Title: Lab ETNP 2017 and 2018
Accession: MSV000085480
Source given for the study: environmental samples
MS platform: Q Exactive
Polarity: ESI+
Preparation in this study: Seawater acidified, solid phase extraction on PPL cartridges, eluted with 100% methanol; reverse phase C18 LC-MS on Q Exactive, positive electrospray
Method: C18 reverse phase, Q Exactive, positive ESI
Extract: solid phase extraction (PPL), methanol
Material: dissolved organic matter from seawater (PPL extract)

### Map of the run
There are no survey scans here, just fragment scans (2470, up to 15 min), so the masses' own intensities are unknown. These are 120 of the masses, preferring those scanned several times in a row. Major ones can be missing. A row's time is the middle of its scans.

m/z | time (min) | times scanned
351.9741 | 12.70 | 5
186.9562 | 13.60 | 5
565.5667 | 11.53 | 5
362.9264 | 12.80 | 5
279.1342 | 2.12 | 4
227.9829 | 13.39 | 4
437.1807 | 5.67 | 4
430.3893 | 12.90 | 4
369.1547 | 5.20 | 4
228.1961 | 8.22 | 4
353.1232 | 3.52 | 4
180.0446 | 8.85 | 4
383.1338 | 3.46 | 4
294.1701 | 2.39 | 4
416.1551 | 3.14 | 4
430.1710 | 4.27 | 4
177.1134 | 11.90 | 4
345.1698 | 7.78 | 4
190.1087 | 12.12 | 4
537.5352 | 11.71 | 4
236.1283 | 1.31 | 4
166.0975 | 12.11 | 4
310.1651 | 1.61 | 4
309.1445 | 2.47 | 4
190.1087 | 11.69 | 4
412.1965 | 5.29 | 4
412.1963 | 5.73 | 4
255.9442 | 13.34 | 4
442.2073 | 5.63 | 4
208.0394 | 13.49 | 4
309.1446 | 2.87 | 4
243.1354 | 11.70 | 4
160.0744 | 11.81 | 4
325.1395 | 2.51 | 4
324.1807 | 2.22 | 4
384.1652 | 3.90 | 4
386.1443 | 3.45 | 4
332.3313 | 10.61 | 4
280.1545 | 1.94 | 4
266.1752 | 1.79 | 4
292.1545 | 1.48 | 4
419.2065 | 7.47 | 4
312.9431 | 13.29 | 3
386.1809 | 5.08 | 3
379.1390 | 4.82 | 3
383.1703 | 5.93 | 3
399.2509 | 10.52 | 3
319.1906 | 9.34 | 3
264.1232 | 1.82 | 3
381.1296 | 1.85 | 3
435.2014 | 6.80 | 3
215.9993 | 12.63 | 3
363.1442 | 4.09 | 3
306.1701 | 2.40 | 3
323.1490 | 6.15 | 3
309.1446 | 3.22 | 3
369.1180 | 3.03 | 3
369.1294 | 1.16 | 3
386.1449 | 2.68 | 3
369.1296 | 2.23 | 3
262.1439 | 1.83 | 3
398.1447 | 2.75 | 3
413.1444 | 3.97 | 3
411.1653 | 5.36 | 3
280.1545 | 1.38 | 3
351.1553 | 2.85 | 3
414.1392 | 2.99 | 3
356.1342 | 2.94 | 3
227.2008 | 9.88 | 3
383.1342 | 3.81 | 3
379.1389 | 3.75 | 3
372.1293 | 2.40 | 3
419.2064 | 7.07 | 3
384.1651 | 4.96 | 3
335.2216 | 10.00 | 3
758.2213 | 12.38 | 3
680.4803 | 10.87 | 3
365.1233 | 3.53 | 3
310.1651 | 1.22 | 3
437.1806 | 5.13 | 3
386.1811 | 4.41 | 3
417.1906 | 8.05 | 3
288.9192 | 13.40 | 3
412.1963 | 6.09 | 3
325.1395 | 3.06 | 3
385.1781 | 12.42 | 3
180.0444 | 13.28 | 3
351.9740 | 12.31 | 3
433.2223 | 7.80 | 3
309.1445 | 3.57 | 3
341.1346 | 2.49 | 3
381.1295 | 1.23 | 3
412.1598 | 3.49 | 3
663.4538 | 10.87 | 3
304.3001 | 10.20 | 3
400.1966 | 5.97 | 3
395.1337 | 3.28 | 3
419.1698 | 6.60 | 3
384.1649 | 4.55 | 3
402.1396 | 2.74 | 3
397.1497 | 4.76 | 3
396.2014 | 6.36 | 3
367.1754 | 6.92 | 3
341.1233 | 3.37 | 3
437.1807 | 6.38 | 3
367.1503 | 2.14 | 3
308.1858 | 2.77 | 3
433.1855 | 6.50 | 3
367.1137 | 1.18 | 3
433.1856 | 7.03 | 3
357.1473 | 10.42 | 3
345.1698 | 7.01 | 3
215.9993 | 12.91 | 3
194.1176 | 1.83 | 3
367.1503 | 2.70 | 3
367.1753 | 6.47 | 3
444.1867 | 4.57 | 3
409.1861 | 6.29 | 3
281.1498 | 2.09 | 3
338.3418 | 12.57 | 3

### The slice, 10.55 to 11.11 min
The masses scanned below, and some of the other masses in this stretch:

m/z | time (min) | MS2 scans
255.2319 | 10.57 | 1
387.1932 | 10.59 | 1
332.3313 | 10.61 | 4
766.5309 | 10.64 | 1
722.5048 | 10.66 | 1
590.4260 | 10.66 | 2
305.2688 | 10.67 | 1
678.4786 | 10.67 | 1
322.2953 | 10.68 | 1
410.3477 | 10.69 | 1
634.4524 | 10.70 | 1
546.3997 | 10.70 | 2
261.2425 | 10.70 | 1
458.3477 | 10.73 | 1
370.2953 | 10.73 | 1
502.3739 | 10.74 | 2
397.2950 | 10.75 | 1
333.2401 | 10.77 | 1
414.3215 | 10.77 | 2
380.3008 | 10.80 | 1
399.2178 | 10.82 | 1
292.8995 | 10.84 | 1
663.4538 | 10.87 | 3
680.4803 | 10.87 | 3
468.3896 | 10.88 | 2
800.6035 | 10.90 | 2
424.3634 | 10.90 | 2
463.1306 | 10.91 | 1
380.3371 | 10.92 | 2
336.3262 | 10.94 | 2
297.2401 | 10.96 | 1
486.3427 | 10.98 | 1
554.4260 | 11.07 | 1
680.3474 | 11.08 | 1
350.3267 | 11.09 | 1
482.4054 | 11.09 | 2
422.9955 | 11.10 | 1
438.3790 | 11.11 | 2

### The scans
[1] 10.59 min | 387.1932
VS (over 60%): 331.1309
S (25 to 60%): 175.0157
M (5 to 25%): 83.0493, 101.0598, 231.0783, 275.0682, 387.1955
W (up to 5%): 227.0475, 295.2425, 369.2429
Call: Ion formula probably C21H27N2O5+. This scan alone may not settle the call.

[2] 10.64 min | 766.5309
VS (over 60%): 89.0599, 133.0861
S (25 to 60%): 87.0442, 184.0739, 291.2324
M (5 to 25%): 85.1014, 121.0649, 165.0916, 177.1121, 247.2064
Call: Low-mass fragments fit 165.0916 C10H13O2+, 133.0861 C6H13O3+, 121.0649 C8H9O+, 89.0599 C4H9O2+, 87.0442 C4H7O2+, 85.1014 C6H13+. Often a marker: 133.0861 (polyethylene glycol unit), 89.0599 (polyethylene glycol unit); isomers are possible.

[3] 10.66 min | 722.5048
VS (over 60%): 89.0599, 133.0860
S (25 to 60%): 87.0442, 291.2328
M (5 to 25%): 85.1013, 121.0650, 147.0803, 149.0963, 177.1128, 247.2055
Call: [M+NH4]+ of C37H68O12; a weak lead is CCCCCCCCCc1ccc(OCCOCCOCCOCCOCCOCCOCCOCCOCCOCCOCCO)cc1 or something close to it. Estimated probability 0.52.
Peak assignments: 85.1013 C6H13+; 87.0442 C4H7O2+; 89.0599 C4H9O2+; 121.0650 C8H9O+; 133.0860 C6H13O3+; 147.0803 C10H11O+; 149.0963 C10H13O+; 177.1128 C8H17O4+; 247.2055 C17H27O+; 291.2328 C19H31O2+
Possible structures for C37H68O12 [M+NH4]+ (probability): CCCCCCCCCc1ccc(OCCOCCOCCOCCOCCOCCOCCOCCOCCOCCOCCO)cc1: 37%; CCCCCCC(C)(C)c1ccc(OCCOCCOCCOCCOCCOCCOCCOCCOCCOCCOCCO)cc1: 11%; CCC(C)CCC(CC)c1ccc(OCCOCCOCCOCCOCCOCCOCCOCCOCCOCCOCCO)cc1: 6%; not listed: 46%

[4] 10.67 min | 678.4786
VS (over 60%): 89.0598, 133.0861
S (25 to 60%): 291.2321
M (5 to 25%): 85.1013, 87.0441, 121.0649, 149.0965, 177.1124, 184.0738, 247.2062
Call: [M+NH4]+ of C35H64O11; a weak lead is CCCCCCCCCc1ccc(OCCOCCOCCOCCOCCOCCOCCOCCOCCOCCO)cc1 or something close to it. Estimated probability 0.52. Likely class: Phenol ethers.
Peak assignments: 85.1013 C6H13+; 87.0441 C4H7O2+; 89.0598 C4H9O2+; 121.0649 C8H9O+; 133.0861 C6H13O3+; 149.0965 C10H13O+; 177.1124 C8H17O4+; 247.2062 C17H27O+; 291.2321 C19H31O2+
Possible structures for C35H64O11 [M+NH4]+ (probability): CCCCCCCCCc1ccc(OCCOCCOCCOCCOCCOCCOCCOCCOCCOCCO)cc1: 18%; CCCCCCC(C)(C)c1ccc(OCCOCCOCCOCCOCCOCCOCCOCCOCCOCCO)cc1: 14%; CC(C)CC(C)CC(C)c1ccc(OCCOCCOCCOCCOCCOCCOCCOCCOCCOCCO)cc1: 6%; not listed: 62%

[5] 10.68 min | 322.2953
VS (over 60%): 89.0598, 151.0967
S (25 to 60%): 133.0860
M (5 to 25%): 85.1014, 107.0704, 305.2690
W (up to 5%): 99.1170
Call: [M+NH4]+ of C17H36O4; a weak lead is 2-[2-(2-undecoxyethoxy)ethoxy]ethanol, CCCCCCCCCCCOCCOCCOCCO or something close to it. Estimated probability 0.69.
Peak assignments: 85.1014 C6H13+; 107.0704 C4H11O3+; 151.0967 C6H15O4+ (loss of C11H25N); 305.2690 C17H37O4+ (loss of NH3)

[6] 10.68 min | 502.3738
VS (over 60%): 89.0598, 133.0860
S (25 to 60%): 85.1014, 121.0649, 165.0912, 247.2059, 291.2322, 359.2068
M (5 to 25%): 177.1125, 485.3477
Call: C27H52NO7+; most likely C27H48O7 as [M+NH4]+. No structure assigned. Estimated probability 1.00.
Peak assignments: 85.1014 C6H13+; 121.0649 C8H9O+; 165.0912 C10H13O2+; 247.2059 C17H27O+; 359.2068 C18H31O7+ (loss of C9H21N); 485.3477 C27H49O7+ (loss of NH3)
Possible structures for C27H48O7 [M+NH4]+ (probability): CCCCCCC(C)(C)c1ccc(OCCOCCOCCOCCOCCOCCO)cc1: 21%; CCCCCCCCCc1ccc(OCCOCCOCCOCCOCCOCCO)cc1: 14%; not listed: 65%

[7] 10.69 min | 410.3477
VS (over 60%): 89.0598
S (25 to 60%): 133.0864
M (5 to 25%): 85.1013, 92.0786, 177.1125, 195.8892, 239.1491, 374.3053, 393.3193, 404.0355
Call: [M+NH4]+ of C21H44O6; a weak lead is 2-[2-[2-[2-(2-undecoxyethoxy)ethoxy]ethoxy]ethoxy]ethanol, CCCCCCCCCCCOCCOCCOCCOCCOCCO or something close to it. Estimated probability 0.64. Likely class: Organooxygen compounds.
Peak assignments: 85.1013 C6H13+; 239.1491 C10H23O6+ (loss of C11H25N)

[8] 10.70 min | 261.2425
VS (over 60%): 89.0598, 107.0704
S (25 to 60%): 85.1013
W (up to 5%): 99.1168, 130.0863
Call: Likely 2-(2-undecoxyethoxy)ethanol, CCCCCCCCCCCOCCOCCO or a close isomer (C15H32O3, [M+H]+). Estimated probability 0.72.
Peak assignments: 85.1013 C6H13+ (loss of C9H20O3); 107.0704 C4H11O3+ (loss of C11H22)

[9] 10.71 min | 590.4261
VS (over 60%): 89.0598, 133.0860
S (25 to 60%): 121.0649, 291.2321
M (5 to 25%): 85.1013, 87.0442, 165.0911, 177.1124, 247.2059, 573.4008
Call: [M+NH4]+ of C31H56O9; a weak lead is CCCCCCCCCc1ccc(OCCOCCOCCOCCOCCOCCOCCOCCO)cc1 or something close to it. Estimated probability 0.52.
Peak assignments: 85.1013 C6H13+; 87.0442 C4H7O2+; 121.0649 C8H9O+; 165.0911 C10H13O2+; 247.2059 C17H27O+; 291.2321 C19H31O2+; 573.4008 C31H57O9+ (loss of NH3)
Possible structures for C31H56O9 [M+NH4]+ (probability): CCCCCCCCCc1ccc(OCCOCCOCCOCCOCCOCCOCCOCCO)cc1: 30%; CCCCCCC(C)(C)c1ccc(OCCOCCOCCOCCOCCOCCOCCOCCO)cc1: 20%; not listed: 50%

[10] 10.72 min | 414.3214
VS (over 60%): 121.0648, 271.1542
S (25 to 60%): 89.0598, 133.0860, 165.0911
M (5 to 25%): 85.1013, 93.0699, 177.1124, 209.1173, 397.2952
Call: C23H44NO5+; most likely C23H40O5 as [M+NH4]+. No structure assigned. Estimated probability 1.00.
Peak assignments: 85.1013 C6H13+; 93.0699 C7H9+; 121.0648 C8H9O+; 165.0911 C10H13O2+; 209.1173 C12H17O3+; 271.1542 C14H23O5+ (loss of C9H21N); 397.2952 C23H41O5+ (loss of NH3)

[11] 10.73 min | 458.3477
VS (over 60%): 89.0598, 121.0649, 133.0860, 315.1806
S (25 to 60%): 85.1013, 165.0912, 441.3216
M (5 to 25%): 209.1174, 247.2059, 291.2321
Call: C25H48NO6+; most likely C25H44O6 as [M+NH4]+. No structure assigned. Estimated probability 1.00. Likely class: Benzene and substituted derivatives.
Peak assignments: 85.1013 C6H13+; 121.0649 C8H9O+; 165.0912 C10H13O2+; 209.1174 C12H17O3+; 247.2059 C17H27O+; 315.1806 C16H27O6+ (loss of C9H21N); 441.3216 C25H45O6+ (loss of NH3)
Possible structures for C25H44O6 [M+NH4]+ (probability): CCCCCCC(C)(C)c1ccc(OCCOCCOCCOCCOCCO)cc1: 28%; CCCCCCCCCc1ccc(OCCOCCOCCOCCOCCO)cc1: 14%; not listed: 58%

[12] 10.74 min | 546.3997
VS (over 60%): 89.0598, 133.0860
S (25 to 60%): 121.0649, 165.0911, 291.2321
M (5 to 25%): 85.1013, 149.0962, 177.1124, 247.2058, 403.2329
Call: [M+NH4]+ of C29H52O8; a weak lead is CCCCCCCCCc1ccc(OCCOCCOCCOCCOCCOCCOCCO)cc1 or something close to it. Estimated probability 0.52. Likely class: Benzene and substituted derivatives.
Peak assignments: 85.1013 C6H13+; 121.0649 C8H9O+; 149.0962 C10H13O+; 165.0911 C10H13O2+; 247.2058 C17H27O+; 291.2321 C19H31O2+; 403.2329 C20H35O8+ (loss of C9H21N)
Possible structures for C29H52O8 [M+NH4]+ (probability): CCCCCCCCCc1ccc(OCCOCCOCCOCCOCCOCCOCCO)cc1: 22%; CCCCCCC(C)(C)c1ccc(OCCOCCOCCOCCOCCOCCOCCO)cc1: 18%; not listed: 60%

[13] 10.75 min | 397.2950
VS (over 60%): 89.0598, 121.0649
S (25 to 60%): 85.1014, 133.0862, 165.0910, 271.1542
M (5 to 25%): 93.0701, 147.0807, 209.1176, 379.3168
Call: Elutes with scan 10, and together they fit one molecule, C23H40O5, as [M+NH4]+ there and [M+H]+ here. That would make the ion C23H41O5+.
Peak assignments: 85.1014 C6H13+; 93.0701 C7H9+; 121.0649 C8H9O+; 147.0807 C10H11O+; 165.0910 C10H13O2+; 209.1176 C12H17O3+ (loss of C11H24O2); 271.1542 C14H23O5+ (loss of C9H18)
Possible structures for C23H40O5 [M+H]+ (probability): nonoxynol 4, CCCCCCCCCc1ccc(OCCOCCOCCOCCO)cc1: 22%; not listed: 78%

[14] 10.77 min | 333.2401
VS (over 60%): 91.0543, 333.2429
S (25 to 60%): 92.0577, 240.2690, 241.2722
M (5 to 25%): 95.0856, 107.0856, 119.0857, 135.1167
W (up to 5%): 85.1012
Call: A weak lead: FA 19:2;O, C19H34O3, [M+Na]+.

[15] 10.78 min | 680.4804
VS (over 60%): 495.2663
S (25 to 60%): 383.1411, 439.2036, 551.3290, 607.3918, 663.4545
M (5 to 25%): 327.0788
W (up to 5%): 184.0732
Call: [M+NH4]+ of C42H63O4P, probably Tris(2,4-di-tert-butylphenyl)phosphate, CC(C)(C)c1ccc(OP(=O)(Oc2ccc(C(C)(C)C)cc2C(C)(C)C)Oc2ccc(C(C)(C)C)cc2C(C)(C)C)c(C(C)(C)C)c1. Estimated probability 0.84.
Peak assignments: 327.0788 C18H16O4P+; 383.1411 C22H24O4P+; 439.2036 C26H32O4P+; 495.2663 C30H40O4P+ (loss of C12H27N); 551.3290 C34H48O4P+ (loss of C8H19N); 607.3918 C38H56O4P+ (loss of C4H11N); 663.4545 C42H64O4P+ (loss of NH3)
Possible structures for C42H63O4P [M+NH4]+ (probability): Tris(2,4-di-tert-butylphenyl)phosphate, CC(C)(C)c1ccc(OP(=O)(Oc2ccc(C(C)(C)C)cc2C(C)(C)C)Oc2ccc(C(C)(C)C)cc2C(C)(C)C)c(C(C)(C)C)c1: 84%; not listed: 16%

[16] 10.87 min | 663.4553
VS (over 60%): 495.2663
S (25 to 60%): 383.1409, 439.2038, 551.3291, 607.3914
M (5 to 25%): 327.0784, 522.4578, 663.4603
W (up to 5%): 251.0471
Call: Elutes with scan 15, and the two masses fit one molecule, C42H63O4P, as [M+NH4]+ there and [M+H]+ here. [M+H]+ of Tris(2,4-di-tert-butylphenyl)phosphate (C42H63O4P); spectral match. CC(C)(C)c1ccc(OP(=O)(Oc2ccc(C(C)(C)C)cc2C(C)(C)C)Oc2ccc(C(C)(C)C)cc2C(C)(C)C)c(C(C)(C)C)c1.
Peak assignments: 383.1409 C22H24O4P+; 439.2038 C26H32O4P+; 495.2663 C30H40O4P+ (loss of C12H24); 551.3291 C34H48O4P+ (loss of C8H16); 607.3914 C38H56O4P+ (loss of C4H8); 663.4603 C42H64O4P+ (precursor)

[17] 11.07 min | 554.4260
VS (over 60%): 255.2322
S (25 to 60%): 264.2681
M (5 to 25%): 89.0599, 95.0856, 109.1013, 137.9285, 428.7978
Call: Ion formula C28H60NO9+; adduct and structure open. Estimated probability 0.92.
Peak assignments: 89.0599 C4H9O2+; 95.0856 C7H11+; 109.1013 C8H13+; 255.2322 C16H31O2+; 264.2681 C18H34N+

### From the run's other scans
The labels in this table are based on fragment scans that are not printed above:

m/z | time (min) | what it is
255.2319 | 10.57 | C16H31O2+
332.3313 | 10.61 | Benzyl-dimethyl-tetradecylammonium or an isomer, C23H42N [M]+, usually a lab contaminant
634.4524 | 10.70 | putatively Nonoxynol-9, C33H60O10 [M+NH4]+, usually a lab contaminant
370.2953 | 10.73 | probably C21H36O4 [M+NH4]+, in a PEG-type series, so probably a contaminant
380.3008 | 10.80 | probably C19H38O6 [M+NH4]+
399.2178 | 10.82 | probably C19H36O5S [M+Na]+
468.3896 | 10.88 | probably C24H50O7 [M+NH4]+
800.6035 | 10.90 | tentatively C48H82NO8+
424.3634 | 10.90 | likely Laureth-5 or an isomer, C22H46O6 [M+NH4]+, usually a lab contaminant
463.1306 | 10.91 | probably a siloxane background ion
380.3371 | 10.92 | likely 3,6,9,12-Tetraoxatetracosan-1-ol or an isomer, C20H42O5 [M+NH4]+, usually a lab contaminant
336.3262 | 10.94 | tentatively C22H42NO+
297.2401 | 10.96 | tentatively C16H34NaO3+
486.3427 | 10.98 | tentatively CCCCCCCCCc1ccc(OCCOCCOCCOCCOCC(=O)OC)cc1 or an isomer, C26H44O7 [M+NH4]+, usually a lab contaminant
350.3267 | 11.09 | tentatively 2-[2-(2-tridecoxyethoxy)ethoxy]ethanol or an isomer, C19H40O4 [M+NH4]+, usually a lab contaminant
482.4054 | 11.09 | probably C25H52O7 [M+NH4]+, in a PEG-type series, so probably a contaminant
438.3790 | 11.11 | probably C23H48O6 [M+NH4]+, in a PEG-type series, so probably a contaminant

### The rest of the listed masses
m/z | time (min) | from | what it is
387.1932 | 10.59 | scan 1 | tentatively C21H27N2O5+
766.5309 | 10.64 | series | probably a PEG-type polymer or detergent, one of a series 44.026 Da apart in neutral mass
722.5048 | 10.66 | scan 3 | tentatively CCCCCCCCCc1ccc(OCCOCCOCCOCCOCCOCCOCCOCCOCCOCCOCCO)cc1 or an isomer, C37H68O12 [M+NH4]+, usually a lab contaminant
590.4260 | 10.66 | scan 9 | tentatively CCCCCCCCCc1ccc(OCCOCCOCCOCCOCCOCCOCCOCCO)cc1 or an isomer, C31H56O9 [M+NH4]+, usually a lab contaminant
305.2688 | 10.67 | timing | probably [M+H]+ of the molecule that gives 322.2953 (tentatively 2-[2-(2-undecoxyethoxy)ethoxy]ethanol or an isomer), usually a lab contaminant
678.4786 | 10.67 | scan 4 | tentatively CCCCCCCCCc1ccc(OCCOCCOCCOCCOCCOCCOCCOCCOCCOCCO)cc1 or an isomer, C35H64O11 [M+NH4]+, usually a lab contaminant
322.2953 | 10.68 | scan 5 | tentatively 2-[2-(2-undecoxyethoxy)ethoxy]ethanol or an isomer, C17H36O4 [M+NH4]+, usually a lab contaminant
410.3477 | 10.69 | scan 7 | tentatively 2-[2-[2-[2-(2-undecoxyethoxy)ethoxy]ethoxy]ethoxy]ethanol or an isomer, C21H44O6 [M+NH4]+, usually a lab contaminant
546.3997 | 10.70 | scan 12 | tentatively CCCCCCCCCc1ccc(OCCOCCOCCOCCOCCOCCOCCO)cc1 or an isomer, C29H52O8 [M+NH4]+, usually a lab contaminant
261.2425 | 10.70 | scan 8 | likely 2-(2-undecoxyethoxy)ethanol or an isomer, C15H32O3 [M+H]+, usually a lab contaminant
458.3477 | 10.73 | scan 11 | probably C25H44O6 [M+NH4]+, in a PEG-type series, so probably a contaminant
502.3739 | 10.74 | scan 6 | probably C27H48O7 [M+NH4]+, in a PEG-type series, so probably a contaminant
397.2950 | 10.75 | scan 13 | probably C23H40O5 [M+H]+
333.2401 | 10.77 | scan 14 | tentatively FA 19:2;O, C19H34O3 [M+Na]+
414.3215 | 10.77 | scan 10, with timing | probably [M+NH4]+ of the molecule that gives 397.2950 (C23H40O5)
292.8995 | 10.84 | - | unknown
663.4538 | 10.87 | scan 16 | putatively Tris(2,4-di-tert-butylphenyl)phosphate, C42H63O4P [M+H]+, usually a lab contaminant
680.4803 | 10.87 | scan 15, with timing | probably [M+NH4]+ of the molecule that gives 663.4538 (putatively Tris(2,4-di-tert-butylphenyl)phosphate), usually a lab contaminant
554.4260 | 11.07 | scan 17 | C28H60NO9+
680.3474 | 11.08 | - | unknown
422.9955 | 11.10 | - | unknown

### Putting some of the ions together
- At 10.68 min, 2 masses probably come from one molecule, tentatively 2-[2-(2-undecoxyethoxy)ethoxy]ethanol or an isomer (C17H36O4), usually a lab contaminant: 322.2953 [M+NH4]+ and 305.2688 [M+H]+.
- At 10.75 min, 2 masses probably come from one molecule, C23H40O5: 397.2950 [M+H]+ and 414.3215 [M+NH4]+.
- At 10.87 min, 2 masses probably come from one molecule, putatively Tris(2,4-di-tert-butylphenyl)phosphate (C42H63O4P), usually a lab contaminant: 663.4538 [M+H]+ and 680.4803 [M+NH4]+.